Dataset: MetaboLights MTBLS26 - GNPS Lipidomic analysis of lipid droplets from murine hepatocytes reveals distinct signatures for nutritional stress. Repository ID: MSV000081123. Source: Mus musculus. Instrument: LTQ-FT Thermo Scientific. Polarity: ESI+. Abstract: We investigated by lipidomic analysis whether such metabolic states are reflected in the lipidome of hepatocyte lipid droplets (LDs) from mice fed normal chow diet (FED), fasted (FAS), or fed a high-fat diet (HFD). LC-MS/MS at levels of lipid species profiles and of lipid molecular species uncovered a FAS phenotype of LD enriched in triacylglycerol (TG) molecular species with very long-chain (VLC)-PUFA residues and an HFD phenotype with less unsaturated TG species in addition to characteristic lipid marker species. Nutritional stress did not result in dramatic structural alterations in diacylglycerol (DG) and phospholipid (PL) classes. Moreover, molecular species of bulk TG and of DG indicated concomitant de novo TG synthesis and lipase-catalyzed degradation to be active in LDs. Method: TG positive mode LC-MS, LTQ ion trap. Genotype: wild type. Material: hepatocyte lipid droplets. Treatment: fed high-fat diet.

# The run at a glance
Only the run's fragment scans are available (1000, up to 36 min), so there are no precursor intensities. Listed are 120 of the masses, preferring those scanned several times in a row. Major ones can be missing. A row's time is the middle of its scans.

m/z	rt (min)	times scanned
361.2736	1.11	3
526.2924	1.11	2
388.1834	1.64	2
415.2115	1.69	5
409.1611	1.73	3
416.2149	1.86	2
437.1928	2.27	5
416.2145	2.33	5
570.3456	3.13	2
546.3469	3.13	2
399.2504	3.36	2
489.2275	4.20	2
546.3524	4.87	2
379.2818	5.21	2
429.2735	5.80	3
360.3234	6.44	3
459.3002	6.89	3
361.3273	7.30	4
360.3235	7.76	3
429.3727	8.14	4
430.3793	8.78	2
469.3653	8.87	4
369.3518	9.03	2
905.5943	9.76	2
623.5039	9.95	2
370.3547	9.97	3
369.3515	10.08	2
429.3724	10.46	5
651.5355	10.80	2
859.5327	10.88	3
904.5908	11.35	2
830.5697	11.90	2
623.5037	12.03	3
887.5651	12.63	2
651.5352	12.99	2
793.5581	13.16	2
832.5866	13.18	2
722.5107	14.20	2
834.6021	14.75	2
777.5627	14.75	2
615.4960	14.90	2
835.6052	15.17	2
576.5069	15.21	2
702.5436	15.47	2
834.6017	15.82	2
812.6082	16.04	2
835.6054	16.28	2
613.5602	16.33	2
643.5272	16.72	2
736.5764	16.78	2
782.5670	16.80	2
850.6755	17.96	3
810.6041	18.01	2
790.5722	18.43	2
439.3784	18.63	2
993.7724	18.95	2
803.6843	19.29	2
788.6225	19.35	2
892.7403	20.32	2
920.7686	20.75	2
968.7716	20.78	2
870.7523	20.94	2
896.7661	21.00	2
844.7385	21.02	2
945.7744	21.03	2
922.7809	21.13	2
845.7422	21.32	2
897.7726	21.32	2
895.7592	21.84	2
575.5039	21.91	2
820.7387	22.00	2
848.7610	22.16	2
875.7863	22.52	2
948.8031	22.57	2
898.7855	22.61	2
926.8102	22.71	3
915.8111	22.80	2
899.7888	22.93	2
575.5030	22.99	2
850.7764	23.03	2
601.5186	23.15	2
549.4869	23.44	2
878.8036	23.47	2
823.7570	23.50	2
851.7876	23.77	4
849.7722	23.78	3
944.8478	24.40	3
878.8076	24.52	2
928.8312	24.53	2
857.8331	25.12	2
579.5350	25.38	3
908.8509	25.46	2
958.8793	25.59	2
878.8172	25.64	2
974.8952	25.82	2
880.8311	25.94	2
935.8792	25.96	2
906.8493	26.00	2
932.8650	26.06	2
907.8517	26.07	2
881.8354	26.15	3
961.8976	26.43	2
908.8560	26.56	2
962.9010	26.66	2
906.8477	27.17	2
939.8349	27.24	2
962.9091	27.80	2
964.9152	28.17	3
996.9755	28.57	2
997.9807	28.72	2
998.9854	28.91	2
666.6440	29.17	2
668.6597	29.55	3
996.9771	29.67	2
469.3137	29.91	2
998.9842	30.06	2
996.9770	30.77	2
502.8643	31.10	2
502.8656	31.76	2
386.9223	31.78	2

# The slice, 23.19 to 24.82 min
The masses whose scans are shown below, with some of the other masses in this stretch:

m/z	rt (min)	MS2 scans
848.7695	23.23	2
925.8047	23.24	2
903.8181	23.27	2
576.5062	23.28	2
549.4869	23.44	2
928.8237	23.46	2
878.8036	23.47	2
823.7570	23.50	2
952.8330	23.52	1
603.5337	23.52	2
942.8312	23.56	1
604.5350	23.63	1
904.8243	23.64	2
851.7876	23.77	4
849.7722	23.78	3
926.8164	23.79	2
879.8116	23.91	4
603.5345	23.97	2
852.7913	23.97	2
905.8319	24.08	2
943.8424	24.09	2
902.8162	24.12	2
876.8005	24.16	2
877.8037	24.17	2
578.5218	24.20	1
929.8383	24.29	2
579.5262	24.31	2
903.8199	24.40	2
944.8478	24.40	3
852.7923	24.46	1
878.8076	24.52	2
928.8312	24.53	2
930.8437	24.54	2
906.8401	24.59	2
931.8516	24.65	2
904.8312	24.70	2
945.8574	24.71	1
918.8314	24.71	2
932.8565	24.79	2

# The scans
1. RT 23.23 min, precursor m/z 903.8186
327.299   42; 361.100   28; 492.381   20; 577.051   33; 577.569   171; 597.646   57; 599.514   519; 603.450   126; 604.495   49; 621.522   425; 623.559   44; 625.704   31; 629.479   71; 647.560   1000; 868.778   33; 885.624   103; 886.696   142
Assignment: Best ion formula, uncertain: C57H108NO6+. The selected precursor is its M+1 isotope peak.

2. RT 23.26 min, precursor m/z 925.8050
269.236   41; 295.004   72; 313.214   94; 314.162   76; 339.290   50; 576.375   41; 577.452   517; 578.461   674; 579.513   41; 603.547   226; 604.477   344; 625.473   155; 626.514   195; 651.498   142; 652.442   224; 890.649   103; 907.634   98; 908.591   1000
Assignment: Best ion formula, uncertain: C59H106NO6+. The selected precursor is its M+1 isotope peak.

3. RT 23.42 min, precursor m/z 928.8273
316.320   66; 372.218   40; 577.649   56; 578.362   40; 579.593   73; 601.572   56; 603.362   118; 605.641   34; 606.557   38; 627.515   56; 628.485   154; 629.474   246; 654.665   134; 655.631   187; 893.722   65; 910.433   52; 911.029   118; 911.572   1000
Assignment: Best ion formula, uncertain: C59H110NO6+. This scan alone may not settle the call. Some main peaks are unassigned, so the spectrum may be mixed.

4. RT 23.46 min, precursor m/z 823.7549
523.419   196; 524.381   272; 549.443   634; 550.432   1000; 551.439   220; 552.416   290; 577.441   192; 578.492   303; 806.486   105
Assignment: Best ion formula, uncertain: C51H100NO6+. The selected precursor is its M+1 isotope peak.

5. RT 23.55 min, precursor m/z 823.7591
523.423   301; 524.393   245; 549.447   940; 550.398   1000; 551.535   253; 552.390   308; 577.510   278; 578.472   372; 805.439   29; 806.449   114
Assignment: Best ion formula, uncertain: C51H100NO6+. The selected precursor is its M+1 isotope peak.

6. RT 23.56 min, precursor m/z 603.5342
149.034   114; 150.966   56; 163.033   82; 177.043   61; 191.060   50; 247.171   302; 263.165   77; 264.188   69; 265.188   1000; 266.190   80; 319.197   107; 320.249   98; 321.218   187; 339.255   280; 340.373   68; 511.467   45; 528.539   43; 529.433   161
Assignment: Best ion formula, uncertain: C39H71O4+. Some main peaks are unassigned, so the spectrum may be mixed.

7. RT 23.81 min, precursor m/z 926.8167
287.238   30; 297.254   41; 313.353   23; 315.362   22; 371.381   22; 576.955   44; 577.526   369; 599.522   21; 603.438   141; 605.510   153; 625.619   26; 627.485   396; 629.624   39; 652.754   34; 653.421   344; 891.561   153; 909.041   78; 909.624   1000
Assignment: Best ion formula, uncertain: C59H108NO6+. Some main peaks are unassigned, so the spectrum may be mixed.

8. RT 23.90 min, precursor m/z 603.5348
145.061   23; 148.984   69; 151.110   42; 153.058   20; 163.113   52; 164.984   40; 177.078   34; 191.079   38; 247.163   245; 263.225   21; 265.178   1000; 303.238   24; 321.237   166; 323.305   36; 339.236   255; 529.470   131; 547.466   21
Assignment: Best ion formula, uncertain: C39H71O4+.
Peaks: 151.110: C10H15O+; 163.113: C11H15O+; 265.178: C16H25O3+

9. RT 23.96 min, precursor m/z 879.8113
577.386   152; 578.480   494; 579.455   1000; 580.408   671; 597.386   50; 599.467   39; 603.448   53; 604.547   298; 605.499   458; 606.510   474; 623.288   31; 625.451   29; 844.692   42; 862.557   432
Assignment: Best ion formula, uncertain: C54H107N2O6+. Another ion of the same compound would help confirm this. Some main peaks are unassigned, so the spectrum may be mixed.

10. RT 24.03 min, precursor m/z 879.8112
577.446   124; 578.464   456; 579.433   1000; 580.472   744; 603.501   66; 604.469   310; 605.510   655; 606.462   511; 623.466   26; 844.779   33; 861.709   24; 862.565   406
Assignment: Best ion formula, uncertain: C54H107N2O6+. Another ion of the same compound would help confirm this. Some main peaks are unassigned, so the spectrum may be mixed.

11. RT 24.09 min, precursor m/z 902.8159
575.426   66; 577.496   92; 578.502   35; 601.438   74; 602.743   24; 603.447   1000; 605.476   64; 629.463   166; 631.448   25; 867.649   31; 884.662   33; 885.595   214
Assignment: The ion is C57H108NO6+. Some main peaks are unassigned, so the spectrum may be mixed.

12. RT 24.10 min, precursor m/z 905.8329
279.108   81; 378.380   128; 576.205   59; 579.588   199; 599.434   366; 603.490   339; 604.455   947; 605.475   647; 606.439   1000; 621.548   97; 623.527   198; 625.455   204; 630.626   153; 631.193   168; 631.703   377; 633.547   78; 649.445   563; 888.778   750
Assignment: Best ion formula, uncertain: C56H109N2O6+. Another ion of the same compound would help confirm this. Some main peaks are unassigned, so the spectrum may be mixed.

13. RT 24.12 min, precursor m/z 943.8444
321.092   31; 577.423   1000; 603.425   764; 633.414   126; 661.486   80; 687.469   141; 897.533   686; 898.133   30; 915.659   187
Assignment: Best ion formula, uncertain: C59H111N2O6+. Another ion of the same compound would help confirm this. Some main peaks are unassigned, so the spectrum may be mixed.

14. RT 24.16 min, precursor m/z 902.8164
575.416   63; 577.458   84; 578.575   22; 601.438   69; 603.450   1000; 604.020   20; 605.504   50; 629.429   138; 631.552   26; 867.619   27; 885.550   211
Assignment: Best ion formula, uncertain: C57H108NO6+. Some main peaks are unassigned, so the spectrum may be mixed.

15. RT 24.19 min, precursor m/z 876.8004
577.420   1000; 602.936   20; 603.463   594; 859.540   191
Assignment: Best ion formula, uncertain: C55H106NO6+. Some main peaks are unassigned, so the spectrum may be mixed.

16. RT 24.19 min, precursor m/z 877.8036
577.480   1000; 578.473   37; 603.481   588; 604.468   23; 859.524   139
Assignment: Best ion formula, uncertain: C54H105N2O6+. Another ion of the same compound would help confirm this.
Peaks: 577.480: C36H65O5+

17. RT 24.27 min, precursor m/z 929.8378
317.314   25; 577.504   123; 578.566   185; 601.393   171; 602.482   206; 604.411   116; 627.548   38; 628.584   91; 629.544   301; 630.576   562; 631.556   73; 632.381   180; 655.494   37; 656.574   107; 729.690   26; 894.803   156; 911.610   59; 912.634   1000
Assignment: Best ion formula, uncertain: C59H110NO6+. The selected precursor is its M+1 isotope peak.

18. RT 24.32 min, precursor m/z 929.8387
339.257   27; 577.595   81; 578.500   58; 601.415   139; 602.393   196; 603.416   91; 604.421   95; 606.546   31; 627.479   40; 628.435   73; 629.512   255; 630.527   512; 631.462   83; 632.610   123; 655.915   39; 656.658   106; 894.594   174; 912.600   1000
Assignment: Best ion formula, uncertain: C59H110NO6+. The selected precursor is its M+1 isotope peak.

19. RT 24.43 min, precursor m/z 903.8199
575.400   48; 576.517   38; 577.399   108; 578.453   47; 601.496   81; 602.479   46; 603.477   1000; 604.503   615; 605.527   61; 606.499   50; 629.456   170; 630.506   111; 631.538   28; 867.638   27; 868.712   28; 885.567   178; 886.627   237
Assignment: Best ion formula, uncertain: C57H108NO6+. The selected precursor is its M+1 isotope peak.

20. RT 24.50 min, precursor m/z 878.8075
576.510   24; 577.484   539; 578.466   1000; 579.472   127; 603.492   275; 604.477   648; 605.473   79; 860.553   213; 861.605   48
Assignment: Best ion formula, uncertain: C55H106NO6+. The selected precursor is its M+2 isotope peak.

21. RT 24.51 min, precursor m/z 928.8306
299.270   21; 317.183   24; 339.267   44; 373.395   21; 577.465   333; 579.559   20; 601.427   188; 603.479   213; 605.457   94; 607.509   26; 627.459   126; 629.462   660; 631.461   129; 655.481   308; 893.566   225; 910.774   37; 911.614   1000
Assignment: Best ion formula, uncertain: C59H110NO6+. This scan alone may not settle the call. Some main peaks are unassigned, so the spectrum may be mixed.

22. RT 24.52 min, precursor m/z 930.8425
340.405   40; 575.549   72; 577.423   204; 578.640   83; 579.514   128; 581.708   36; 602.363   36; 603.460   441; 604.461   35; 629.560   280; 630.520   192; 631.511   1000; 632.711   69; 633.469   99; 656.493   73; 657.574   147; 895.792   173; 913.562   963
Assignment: Best ion formula, uncertain: C59H112NO6+.

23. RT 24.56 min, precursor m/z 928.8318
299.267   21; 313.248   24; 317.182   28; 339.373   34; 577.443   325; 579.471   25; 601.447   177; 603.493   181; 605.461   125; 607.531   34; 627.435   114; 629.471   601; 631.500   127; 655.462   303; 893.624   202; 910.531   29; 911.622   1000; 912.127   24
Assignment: Best ion formula, uncertain: C57H111NNaO6+. Another ion of the same compound would help confirm this. Some main peaks are unassigned, so the spectrum may be mixed.

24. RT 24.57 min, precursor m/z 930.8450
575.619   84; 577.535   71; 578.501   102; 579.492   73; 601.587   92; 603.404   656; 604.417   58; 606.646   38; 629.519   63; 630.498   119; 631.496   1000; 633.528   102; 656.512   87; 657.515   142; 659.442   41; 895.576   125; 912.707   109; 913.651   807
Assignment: Best ion formula, uncertain: C59H112NO6+. This scan alone may not settle the call. Some main peaks are unassigned, so the spectrum may be mixed.

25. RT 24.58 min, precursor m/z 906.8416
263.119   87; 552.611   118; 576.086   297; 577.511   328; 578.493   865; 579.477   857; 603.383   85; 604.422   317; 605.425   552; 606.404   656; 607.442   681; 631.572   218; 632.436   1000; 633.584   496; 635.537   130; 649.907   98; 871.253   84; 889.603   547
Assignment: Best ion formula, uncertain: C57H112NO6+. Some main peaks are unassigned, so the spectrum may be mixed.

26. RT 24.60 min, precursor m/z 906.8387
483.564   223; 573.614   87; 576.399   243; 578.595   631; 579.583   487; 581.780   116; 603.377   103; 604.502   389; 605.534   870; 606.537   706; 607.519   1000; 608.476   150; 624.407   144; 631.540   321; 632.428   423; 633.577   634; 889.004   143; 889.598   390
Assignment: Best ion formula, uncertain: C57H112NO6+. This scan alone may not settle the call.

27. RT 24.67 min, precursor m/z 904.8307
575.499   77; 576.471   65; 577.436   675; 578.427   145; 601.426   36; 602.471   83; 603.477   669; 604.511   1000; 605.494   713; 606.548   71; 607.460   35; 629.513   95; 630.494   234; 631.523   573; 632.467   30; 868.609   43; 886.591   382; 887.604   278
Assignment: Best ion formula, uncertain: C57H110NO6+.

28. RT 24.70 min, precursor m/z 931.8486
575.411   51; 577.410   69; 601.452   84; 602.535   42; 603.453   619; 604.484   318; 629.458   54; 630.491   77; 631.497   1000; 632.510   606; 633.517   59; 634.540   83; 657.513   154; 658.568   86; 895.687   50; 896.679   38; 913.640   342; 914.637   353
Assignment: Best ion formula, uncertain: C59H112NO6+. The selected precursor is its M+1 isotope peak.

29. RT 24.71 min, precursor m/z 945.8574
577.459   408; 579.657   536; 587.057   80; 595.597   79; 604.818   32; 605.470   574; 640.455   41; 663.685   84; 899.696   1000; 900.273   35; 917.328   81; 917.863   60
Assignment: Best ion formula, uncertain: C59H113N2O6+. Another ion of the same compound would help confirm this.
Peaks: 577.459: C34H61N2O5+; 579.657: C39H83N2+; 663.685: C48H87+; 917.863: C58H113N2O5+ loss of CO

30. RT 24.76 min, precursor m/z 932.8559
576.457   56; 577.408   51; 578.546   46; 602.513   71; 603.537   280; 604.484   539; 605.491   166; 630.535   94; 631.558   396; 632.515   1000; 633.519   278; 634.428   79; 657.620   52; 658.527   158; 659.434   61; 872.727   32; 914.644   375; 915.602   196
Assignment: Best ion formula, uncertain: C59H114NO6+. Some main peaks are unassigned, so the spectrum may be mixed.

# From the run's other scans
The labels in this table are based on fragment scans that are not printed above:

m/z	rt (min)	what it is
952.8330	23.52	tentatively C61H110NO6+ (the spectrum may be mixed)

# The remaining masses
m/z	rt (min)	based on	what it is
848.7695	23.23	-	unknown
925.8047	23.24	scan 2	perhaps an isotope peak of C59H106NO6+
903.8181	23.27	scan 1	perhaps an isotope peak of C57H108NO6+
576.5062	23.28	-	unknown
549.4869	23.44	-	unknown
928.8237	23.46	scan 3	tentatively C59H110NO6+ (the spectrum may be mixed)
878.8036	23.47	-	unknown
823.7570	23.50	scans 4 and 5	perhaps an isotope peak of C51H100NO6+
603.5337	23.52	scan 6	tentatively C39H71O4+ (the spectrum may be mixed)
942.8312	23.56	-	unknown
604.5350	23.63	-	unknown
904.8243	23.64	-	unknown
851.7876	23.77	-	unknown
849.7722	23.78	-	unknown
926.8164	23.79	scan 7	tentatively C59H108NO6+ (the spectrum may be mixed)
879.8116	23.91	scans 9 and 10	tentatively C54H107N2O6+ (the spectrum may be mixed)
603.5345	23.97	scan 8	tentatively C39H71O4+
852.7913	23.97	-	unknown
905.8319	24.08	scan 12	tentatively C56H109N2O6+ (the spectrum may be mixed)
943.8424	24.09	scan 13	tentatively C59H111N2O6+ (the spectrum may be mixed)
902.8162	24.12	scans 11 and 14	probably C57H108NO6+ (the spectrum may be mixed)
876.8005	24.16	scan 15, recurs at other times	tentatively C55H106NO6+ (the spectrum may be mixed) (perhaps background, or a peak's tail)
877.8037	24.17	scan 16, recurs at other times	tentatively C54H105N2O6+ (perhaps background, or a peak's tail)
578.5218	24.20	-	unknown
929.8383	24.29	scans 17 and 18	perhaps an isotope peak of C59H110NO6+
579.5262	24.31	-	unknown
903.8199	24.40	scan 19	perhaps an isotope peak of C57H108NO6+
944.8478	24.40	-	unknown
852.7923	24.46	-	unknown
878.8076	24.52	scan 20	perhaps an isotope peak of C55H106NO6+
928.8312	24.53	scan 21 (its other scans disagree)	tentatively C59H110NO6+ (the spectrum may be mixed)
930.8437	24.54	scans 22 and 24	tentatively C59H112NO6+
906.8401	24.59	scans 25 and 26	tentatively C57H112NO6+ (the spectrum may be mixed)
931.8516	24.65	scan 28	perhaps an isotope peak of C59H112NO6+
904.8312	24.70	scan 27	tentatively C57H110NO6+
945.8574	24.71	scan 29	tentatively C59H113N2O6+
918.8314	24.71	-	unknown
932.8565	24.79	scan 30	tentatively C59H114NO6+ (the spectrum may be mixed)